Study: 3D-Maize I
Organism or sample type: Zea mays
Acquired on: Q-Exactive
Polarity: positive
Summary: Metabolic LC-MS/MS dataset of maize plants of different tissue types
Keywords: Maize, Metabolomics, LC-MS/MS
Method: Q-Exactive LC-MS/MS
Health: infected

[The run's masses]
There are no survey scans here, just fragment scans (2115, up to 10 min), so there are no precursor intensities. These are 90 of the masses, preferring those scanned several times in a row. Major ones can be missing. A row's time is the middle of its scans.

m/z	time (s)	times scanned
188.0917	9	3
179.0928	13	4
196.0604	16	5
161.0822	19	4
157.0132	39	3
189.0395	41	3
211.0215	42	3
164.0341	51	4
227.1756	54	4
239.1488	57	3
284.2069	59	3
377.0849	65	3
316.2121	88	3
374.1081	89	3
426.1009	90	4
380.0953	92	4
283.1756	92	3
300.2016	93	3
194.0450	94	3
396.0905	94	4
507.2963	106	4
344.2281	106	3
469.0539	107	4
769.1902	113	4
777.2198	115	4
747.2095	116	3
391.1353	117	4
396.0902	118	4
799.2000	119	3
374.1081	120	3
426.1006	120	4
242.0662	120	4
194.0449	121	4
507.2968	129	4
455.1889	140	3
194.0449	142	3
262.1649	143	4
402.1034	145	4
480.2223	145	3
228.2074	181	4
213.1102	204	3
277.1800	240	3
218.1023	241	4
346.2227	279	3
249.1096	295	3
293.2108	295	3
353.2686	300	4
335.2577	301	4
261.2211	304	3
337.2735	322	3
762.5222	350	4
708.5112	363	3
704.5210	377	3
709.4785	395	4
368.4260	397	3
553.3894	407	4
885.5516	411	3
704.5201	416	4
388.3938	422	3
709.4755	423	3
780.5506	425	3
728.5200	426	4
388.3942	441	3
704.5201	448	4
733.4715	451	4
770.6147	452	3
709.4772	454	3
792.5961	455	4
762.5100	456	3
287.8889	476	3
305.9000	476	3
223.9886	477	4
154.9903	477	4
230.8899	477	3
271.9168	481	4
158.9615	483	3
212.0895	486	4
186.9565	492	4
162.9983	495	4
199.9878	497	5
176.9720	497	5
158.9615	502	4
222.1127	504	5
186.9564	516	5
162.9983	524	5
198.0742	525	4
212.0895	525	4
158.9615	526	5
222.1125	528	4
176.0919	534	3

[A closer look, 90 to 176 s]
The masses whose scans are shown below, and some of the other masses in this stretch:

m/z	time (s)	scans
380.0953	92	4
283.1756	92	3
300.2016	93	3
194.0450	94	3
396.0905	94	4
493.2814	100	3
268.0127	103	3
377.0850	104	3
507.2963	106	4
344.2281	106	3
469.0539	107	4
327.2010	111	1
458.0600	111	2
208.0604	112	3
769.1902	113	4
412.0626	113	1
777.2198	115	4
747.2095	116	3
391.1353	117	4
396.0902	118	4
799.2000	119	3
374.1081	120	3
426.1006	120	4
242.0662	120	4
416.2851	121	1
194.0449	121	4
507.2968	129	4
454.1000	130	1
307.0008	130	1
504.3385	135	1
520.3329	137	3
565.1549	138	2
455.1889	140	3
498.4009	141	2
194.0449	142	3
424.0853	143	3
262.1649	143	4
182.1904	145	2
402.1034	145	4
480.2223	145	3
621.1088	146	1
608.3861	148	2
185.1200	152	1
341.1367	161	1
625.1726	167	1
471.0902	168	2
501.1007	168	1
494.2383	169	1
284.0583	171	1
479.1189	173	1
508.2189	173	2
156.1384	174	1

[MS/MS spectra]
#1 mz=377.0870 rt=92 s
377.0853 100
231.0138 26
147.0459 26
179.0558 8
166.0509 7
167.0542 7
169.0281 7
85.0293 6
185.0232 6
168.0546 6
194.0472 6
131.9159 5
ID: Tentative composition C18H17O9+.

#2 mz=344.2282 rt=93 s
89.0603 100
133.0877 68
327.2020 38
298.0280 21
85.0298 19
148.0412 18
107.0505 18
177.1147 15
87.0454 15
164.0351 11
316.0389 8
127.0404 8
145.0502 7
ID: Tentative composition C14H34NO8+. This spectrum alone may not be enough to confirm it.

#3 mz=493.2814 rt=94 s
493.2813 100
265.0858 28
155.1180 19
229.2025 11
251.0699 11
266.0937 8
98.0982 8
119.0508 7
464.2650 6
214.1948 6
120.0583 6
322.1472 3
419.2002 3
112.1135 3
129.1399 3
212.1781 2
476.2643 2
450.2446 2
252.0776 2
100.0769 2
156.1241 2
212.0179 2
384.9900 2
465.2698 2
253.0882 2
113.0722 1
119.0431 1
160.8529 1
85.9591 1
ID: Tentatively O=C1C2c3cc(ccc3OC2c2ccc(O)cc2)C2CC(O)=NCCCN1CCCCNCCCN2 or a related isomer (C28H36N4O4, [M+H]+). Confidence 0.51. Class: 2-arylbenzofuran flavonoids. A better scan would help confirm this.
Ranked candidates for C28H36N4O4 [M+H]+:
- O=C1C2c3cc(ccc3OC2c2ccc(O)cc2)C2CC(O)=NCCCN1CCCCNCCCN2: 0.30
- O=C1CC2NCCCCNCCCN(CCCN1)C(=O)C1c3cc2ccc3OC1c1ccc(O)cc1: 0.07
- O=C1CC2NCCCNCCCCN(CCCN1)C(=O)C=Cc1ccc(O)c(c1)Oc1ccc2cc1: 0.06
- O=C1CC2NCCCNCCCCN(CCCN1)C(=O)C1c3c(cccc32)OC1c1ccc(O)cc1: 0.05
- something else: 0.52
Peak assignments:
- m/z 493.2813 precursor
- m/z 266.0937 C15H12N3O2+
- m/z 265.0858 C17H13O3+
- m/z 252.0776 C14H10N3O2+
- m/z 229.2025 C11H25N4O+
- m/z 155.1180 C8H15N2O+
- m/z 129.1399 C7H17N2+
- m/z 113.0722 C5H9N2O+
- m/z 100.0769 C5H10NO+

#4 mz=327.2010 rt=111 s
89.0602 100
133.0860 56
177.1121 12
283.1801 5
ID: Best structure, with high confidence: heptaethylene glycol, OCCOCCOCCOCCOCCOCCOCCO (C14H30O8, [M+H]+). Confidence 0.95. Class: Organooxygen compounds.
Ranked candidates for C14H30O8 [M+H]+:
- heptaethylene glycol, OCCOCCOCCOCCOCCOCCOCCO: 0.95
- something else: 0.05
Peak assignments:
- m/z 177.1121 C8H17O4+ (*CCOCCOCCOCCO)
- m/z 133.0860 C6H13O3+ (*CCOCCOCCO)
- m/z 89.0602 C4H9O2+ (*CCOCCO)

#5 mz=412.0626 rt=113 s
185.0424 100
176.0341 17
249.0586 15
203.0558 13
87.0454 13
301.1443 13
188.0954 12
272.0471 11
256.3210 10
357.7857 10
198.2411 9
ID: Tentative composition C15H19KNO10+. This ion alone may not settle the call.

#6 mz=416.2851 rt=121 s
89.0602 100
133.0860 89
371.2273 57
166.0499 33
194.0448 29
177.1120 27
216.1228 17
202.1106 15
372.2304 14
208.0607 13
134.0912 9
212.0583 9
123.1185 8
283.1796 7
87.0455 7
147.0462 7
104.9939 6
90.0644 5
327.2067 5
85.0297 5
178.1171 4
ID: Tentative composition C18H42NO9+. Confidence 0.84. Class: Organooxygen compounds.
Peak assignments:
- m/z 371.2273 C16H35O9+ loss of C2H7N
- m/z 216.1228 C10H18NO4+
- m/z 177.1120 C8H17O4+
- m/z 166.0499 C8H8NO3+
- m/z 133.0860 C6H13O3+
- m/z 89.0602 C4H9O2+

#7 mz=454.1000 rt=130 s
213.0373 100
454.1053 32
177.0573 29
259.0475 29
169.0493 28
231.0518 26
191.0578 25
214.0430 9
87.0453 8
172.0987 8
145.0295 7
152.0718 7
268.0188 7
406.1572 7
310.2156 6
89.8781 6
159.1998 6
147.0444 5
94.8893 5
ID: By mass alone: 152.0718 C8H10NO2+. Candidate ion formulas, none certain: C14H27NNaO10P2+ 0.17. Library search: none.

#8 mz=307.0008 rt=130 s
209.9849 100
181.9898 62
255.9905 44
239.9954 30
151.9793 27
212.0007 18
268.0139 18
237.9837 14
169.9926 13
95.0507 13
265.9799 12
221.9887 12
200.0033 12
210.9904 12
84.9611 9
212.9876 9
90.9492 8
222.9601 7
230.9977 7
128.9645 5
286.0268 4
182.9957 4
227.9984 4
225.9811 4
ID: Reads as iron adduct ion (FeC11H11N2O5+). Confidence 0.84.

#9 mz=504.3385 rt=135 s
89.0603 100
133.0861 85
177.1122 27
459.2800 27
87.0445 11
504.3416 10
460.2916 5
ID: Tentatively CCOCCOCCOCCOCCOCCOCCOCCOCCOCCOCCO (C22H46O11, [M+NH4]+). Confidence 0.63. Class: Organooxygen compounds.
Ranked candidates for C22H46O11 [M+NH4]+:
- CCOCCOCCOCCOCCOCCOCCOCCOCCOCCOCCO: 0.63
- OCCOCCOCCOCCOCCCCOCCOCCOCCOCCOCCO: 0.03
- something else: 0.34
Peak assignments:
- m/z 504.3416 precursor
- m/z 459.2800 C20H43O11+ loss of C2H7N
- m/z 177.1122 C8H17O4+
- m/z 133.0861 C6H13O3+
- m/z 89.0603 C4H9O2+
- m/z 87.0445 C4H7O2+

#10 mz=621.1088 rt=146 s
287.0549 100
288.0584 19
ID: Ion C27H25O17+, likely [M]+ of C27H25O17; structure open. Confidence 0.82. Class: Flavonoids.
Ranked candidates for C27H25O17 [M]+:
- Cyanidin 3-(3'',6''-dimalonylglucoside), O=C(O)CC(=O)OCC1OC(Oc2cc3c(O)cc(O)cc3[o+]c2-c2ccc(O)c(O)c2)C(O)C(OC(=O)CC(=O)O)C1O: 0.09
- O=C(O)CC(=O)OC1OC(CO)C(Oc2cc3c(O)cc(O)cc3[o+]c2-c2ccc(O)c(O)c2)C(O)C1OC(=O)CC(=O)O: 0.07
- something else: 0.84
Peak assignments:
- m/z 287.0549 C15H11O6+

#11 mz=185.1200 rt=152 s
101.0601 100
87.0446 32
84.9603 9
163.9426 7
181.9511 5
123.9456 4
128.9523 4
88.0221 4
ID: Formula: undetermined. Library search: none.

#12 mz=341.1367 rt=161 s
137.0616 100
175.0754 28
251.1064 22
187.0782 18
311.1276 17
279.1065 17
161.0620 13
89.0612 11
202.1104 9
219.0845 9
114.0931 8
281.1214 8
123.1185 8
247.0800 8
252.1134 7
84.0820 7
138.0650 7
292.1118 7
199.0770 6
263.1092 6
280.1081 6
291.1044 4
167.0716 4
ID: Tentative composition C20H21O5+. A better scan would help confirm this. Some main peaks are unassigned, so the spectrum may be mixed.

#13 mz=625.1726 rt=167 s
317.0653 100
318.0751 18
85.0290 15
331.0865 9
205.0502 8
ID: Tentative composition C28H33O16+. A better scan would help confirm this. Confidence 0.58.
Peak assignments:
- m/z 331.0865 C10H19O12+
- m/z 318.0751 C16H14O7+•
- m/z 317.0653 C16H13O7+
- m/z 205.0502 C11H9O4+
- m/z 85.0290 C4H5O2+

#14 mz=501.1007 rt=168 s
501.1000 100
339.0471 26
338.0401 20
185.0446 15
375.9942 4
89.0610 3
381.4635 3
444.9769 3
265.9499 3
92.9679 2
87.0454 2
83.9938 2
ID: Tentatively Isorhamnetin-3-O-glucoside, COc1cc(-c2oc3cc(O)cc(O)c3c(=O)c2OC2OC(CO)C(O)C(O)C2O)ccc1O or a related isomer (C22H22O12, [M+Na]+). Confidence 0.63. Class: Flavonoids.
Peak assignments:
- m/z 501.1000 precursor
- m/z 339.0471 C16H12NaO7+
- m/z 338.0401 C16H11NaO7+•
- m/z 185.0446 C8H9O5+

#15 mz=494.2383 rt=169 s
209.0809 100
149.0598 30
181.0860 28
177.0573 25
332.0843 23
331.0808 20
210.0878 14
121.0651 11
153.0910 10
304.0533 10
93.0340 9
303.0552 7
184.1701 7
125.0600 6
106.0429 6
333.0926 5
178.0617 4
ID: Ion formula C25H36NO9+; adduct and structure open. A better scan would help confirm this. Confidence 0.95.
Peak assignments:
- m/z 209.0809 C11H13O4+
- m/z 184.1701 C11H22NO+
- m/z 181.0860 C10H13O3+
- m/z 177.0573 C13H7N+•
- m/z 153.0910 C9H13O2+
- m/z 149.0598 C9H9O2+
- m/z 125.0600 C7H9O2+
- m/z 121.0651 C8H9O+
- m/z 93.0340 C6H5O+

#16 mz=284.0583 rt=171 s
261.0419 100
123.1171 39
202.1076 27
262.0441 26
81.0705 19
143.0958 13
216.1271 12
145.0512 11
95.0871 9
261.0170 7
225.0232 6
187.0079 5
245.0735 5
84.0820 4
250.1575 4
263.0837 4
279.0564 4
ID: By mass alone: 145.0512 C7H5N4+, 81.0705 C6H9+. Formula: undetermined. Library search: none.

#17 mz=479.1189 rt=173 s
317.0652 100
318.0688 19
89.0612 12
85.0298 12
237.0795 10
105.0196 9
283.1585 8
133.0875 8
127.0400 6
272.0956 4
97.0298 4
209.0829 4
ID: Appears at about the same time as scan 14, and the two masses fit one molecule, C22H22O12, as [M+Na]+ there and [M+H]+ here. The ion is then C22H23O12+.
Peak assignments:
- m/z 317.0652 C16H13O7+
- m/z 127.0400 C6H7O3+

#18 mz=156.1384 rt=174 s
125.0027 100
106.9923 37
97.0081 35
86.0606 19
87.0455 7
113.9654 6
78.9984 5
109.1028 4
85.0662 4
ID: Ion formula C9H18NO+; adduct and structure open. May be an in-source fragment. Some main peaks are unassigned, so the spectrum may be mixed.

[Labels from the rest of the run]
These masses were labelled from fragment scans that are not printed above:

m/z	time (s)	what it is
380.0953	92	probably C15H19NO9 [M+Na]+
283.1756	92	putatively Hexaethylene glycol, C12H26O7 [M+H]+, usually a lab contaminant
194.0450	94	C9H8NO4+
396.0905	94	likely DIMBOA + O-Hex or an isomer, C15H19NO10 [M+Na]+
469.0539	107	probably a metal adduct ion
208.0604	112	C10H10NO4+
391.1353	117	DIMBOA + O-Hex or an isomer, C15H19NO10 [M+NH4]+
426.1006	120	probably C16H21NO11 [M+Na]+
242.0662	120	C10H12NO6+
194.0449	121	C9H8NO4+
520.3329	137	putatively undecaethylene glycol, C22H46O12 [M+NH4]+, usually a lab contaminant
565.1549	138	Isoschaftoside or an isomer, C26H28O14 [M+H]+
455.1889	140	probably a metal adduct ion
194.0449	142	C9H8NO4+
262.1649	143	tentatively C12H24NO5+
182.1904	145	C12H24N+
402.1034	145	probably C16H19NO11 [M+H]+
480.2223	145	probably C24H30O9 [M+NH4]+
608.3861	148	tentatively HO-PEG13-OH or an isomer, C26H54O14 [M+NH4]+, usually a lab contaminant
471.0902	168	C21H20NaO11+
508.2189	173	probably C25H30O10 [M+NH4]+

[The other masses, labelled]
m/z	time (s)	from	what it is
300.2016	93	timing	probably [M+NH4]+ of the molecule that gives 283.1756 (putatively Hexaethylene glycol), usually a lab contaminant
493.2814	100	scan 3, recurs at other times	tentatively O=C1C2c3cc(ccc3OC2c2ccc(O)cc2)C2CC(O)=NCCCN1CCCCNCCCN2 or an isomer, C28H36N4O4 [M+H]+ (perhaps background, or a peak's tail)
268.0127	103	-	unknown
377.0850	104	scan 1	tentatively C18H17O9+
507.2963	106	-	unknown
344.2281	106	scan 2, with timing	probably [M+NH4]+ of the molecule that gives 327.2010 (heptaethylene glycol), usually a lab contaminant
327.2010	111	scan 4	heptaethylene glycol, C14H30O8 [M+H]+, usually a lab contaminant
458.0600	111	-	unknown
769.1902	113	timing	probably [2M+Na]+ of the molecule that gives 391.1353 (DIMBOA + O-Hex or an isomer)
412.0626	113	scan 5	tentatively C15H19KNO10+
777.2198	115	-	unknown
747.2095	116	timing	probably [2M+H]+ of the molecule that gives 391.1353 (DIMBOA + O-Hex or an isomer)
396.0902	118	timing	probably [M+Na]+ of the molecule that gives 391.1353 (DIMBOA + O-Hex or an isomer)
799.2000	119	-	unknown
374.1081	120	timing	probably [M+H]+ of the molecule that gives 391.1353 (DIMBOA + O-Hex or an isomer)
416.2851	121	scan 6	tentatively C18H42NO9+, in a PEG-type series, so probably a contaminant
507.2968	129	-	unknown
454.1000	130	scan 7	unknown
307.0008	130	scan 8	probably an iron adduct ion
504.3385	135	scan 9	tentatively CCOCCOCCOCCOCCOCCOCCOCCOCCOCCOCCO, C22H46O11 [M+NH4]+, usually a lab contaminant
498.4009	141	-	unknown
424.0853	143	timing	probably [M+Na]+ of the molecule that gives 402.1034 (C16H19NO11)
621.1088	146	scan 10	probably C27H25O17 [M]+
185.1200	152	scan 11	unknown
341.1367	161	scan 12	tentatively C20H21O5+ (the spectrum may be mixed)
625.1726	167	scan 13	tentatively C28H33O16+
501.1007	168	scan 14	tentatively Isorhamnetin-3-O-glucoside or an isomer, C22H22O12 [M+Na]+
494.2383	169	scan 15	probably C25H36NO9+
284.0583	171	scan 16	unknown
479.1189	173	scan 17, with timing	probably [M+H]+ of the molecule that gives 501.1007 (tentatively Isorhamnetin-3-O-glucoside or an isomer)
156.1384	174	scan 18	probably C9H18NO+ (the spectrum may be mixed)

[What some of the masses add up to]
- At 92 s, 2 masses probably come from one molecule, putatively Hexaethylene glycol (C12H26O7), usually a lab contaminant: 283.1756 [M+H]+ and 300.2016 [M+NH4]+.
- At 111 s, 2 masses probably come from one molecule, heptaethylene glycol (C14H30O8), usually a lab contaminant: 327.2010 [M+H]+ and 344.2281 [M+NH4]+.
- At 117 s, 5 masses probably come from one molecule, DIMBOA + O-Hex or an isomer (C15H19NO10): 391.1353 [M+NH4]+, 374.1081 [M+H]+, 396.0902 [M+Na]+, 747.2095 [2M+H]+ and 769.1902 [2M+Na]+.
- At 145 s, 2 masses probably come from one molecule, C16H19NO11: 402.1034 [M+H]+ and 424.0853 [M+Na]+.
- At 168 s, 2 masses probably come from one molecule, tentatively Isorhamnetin-3-O-glucoside or an isomer (C22H22O12): 501.1007 [M+Na]+ and 479.1189 [M+H]+.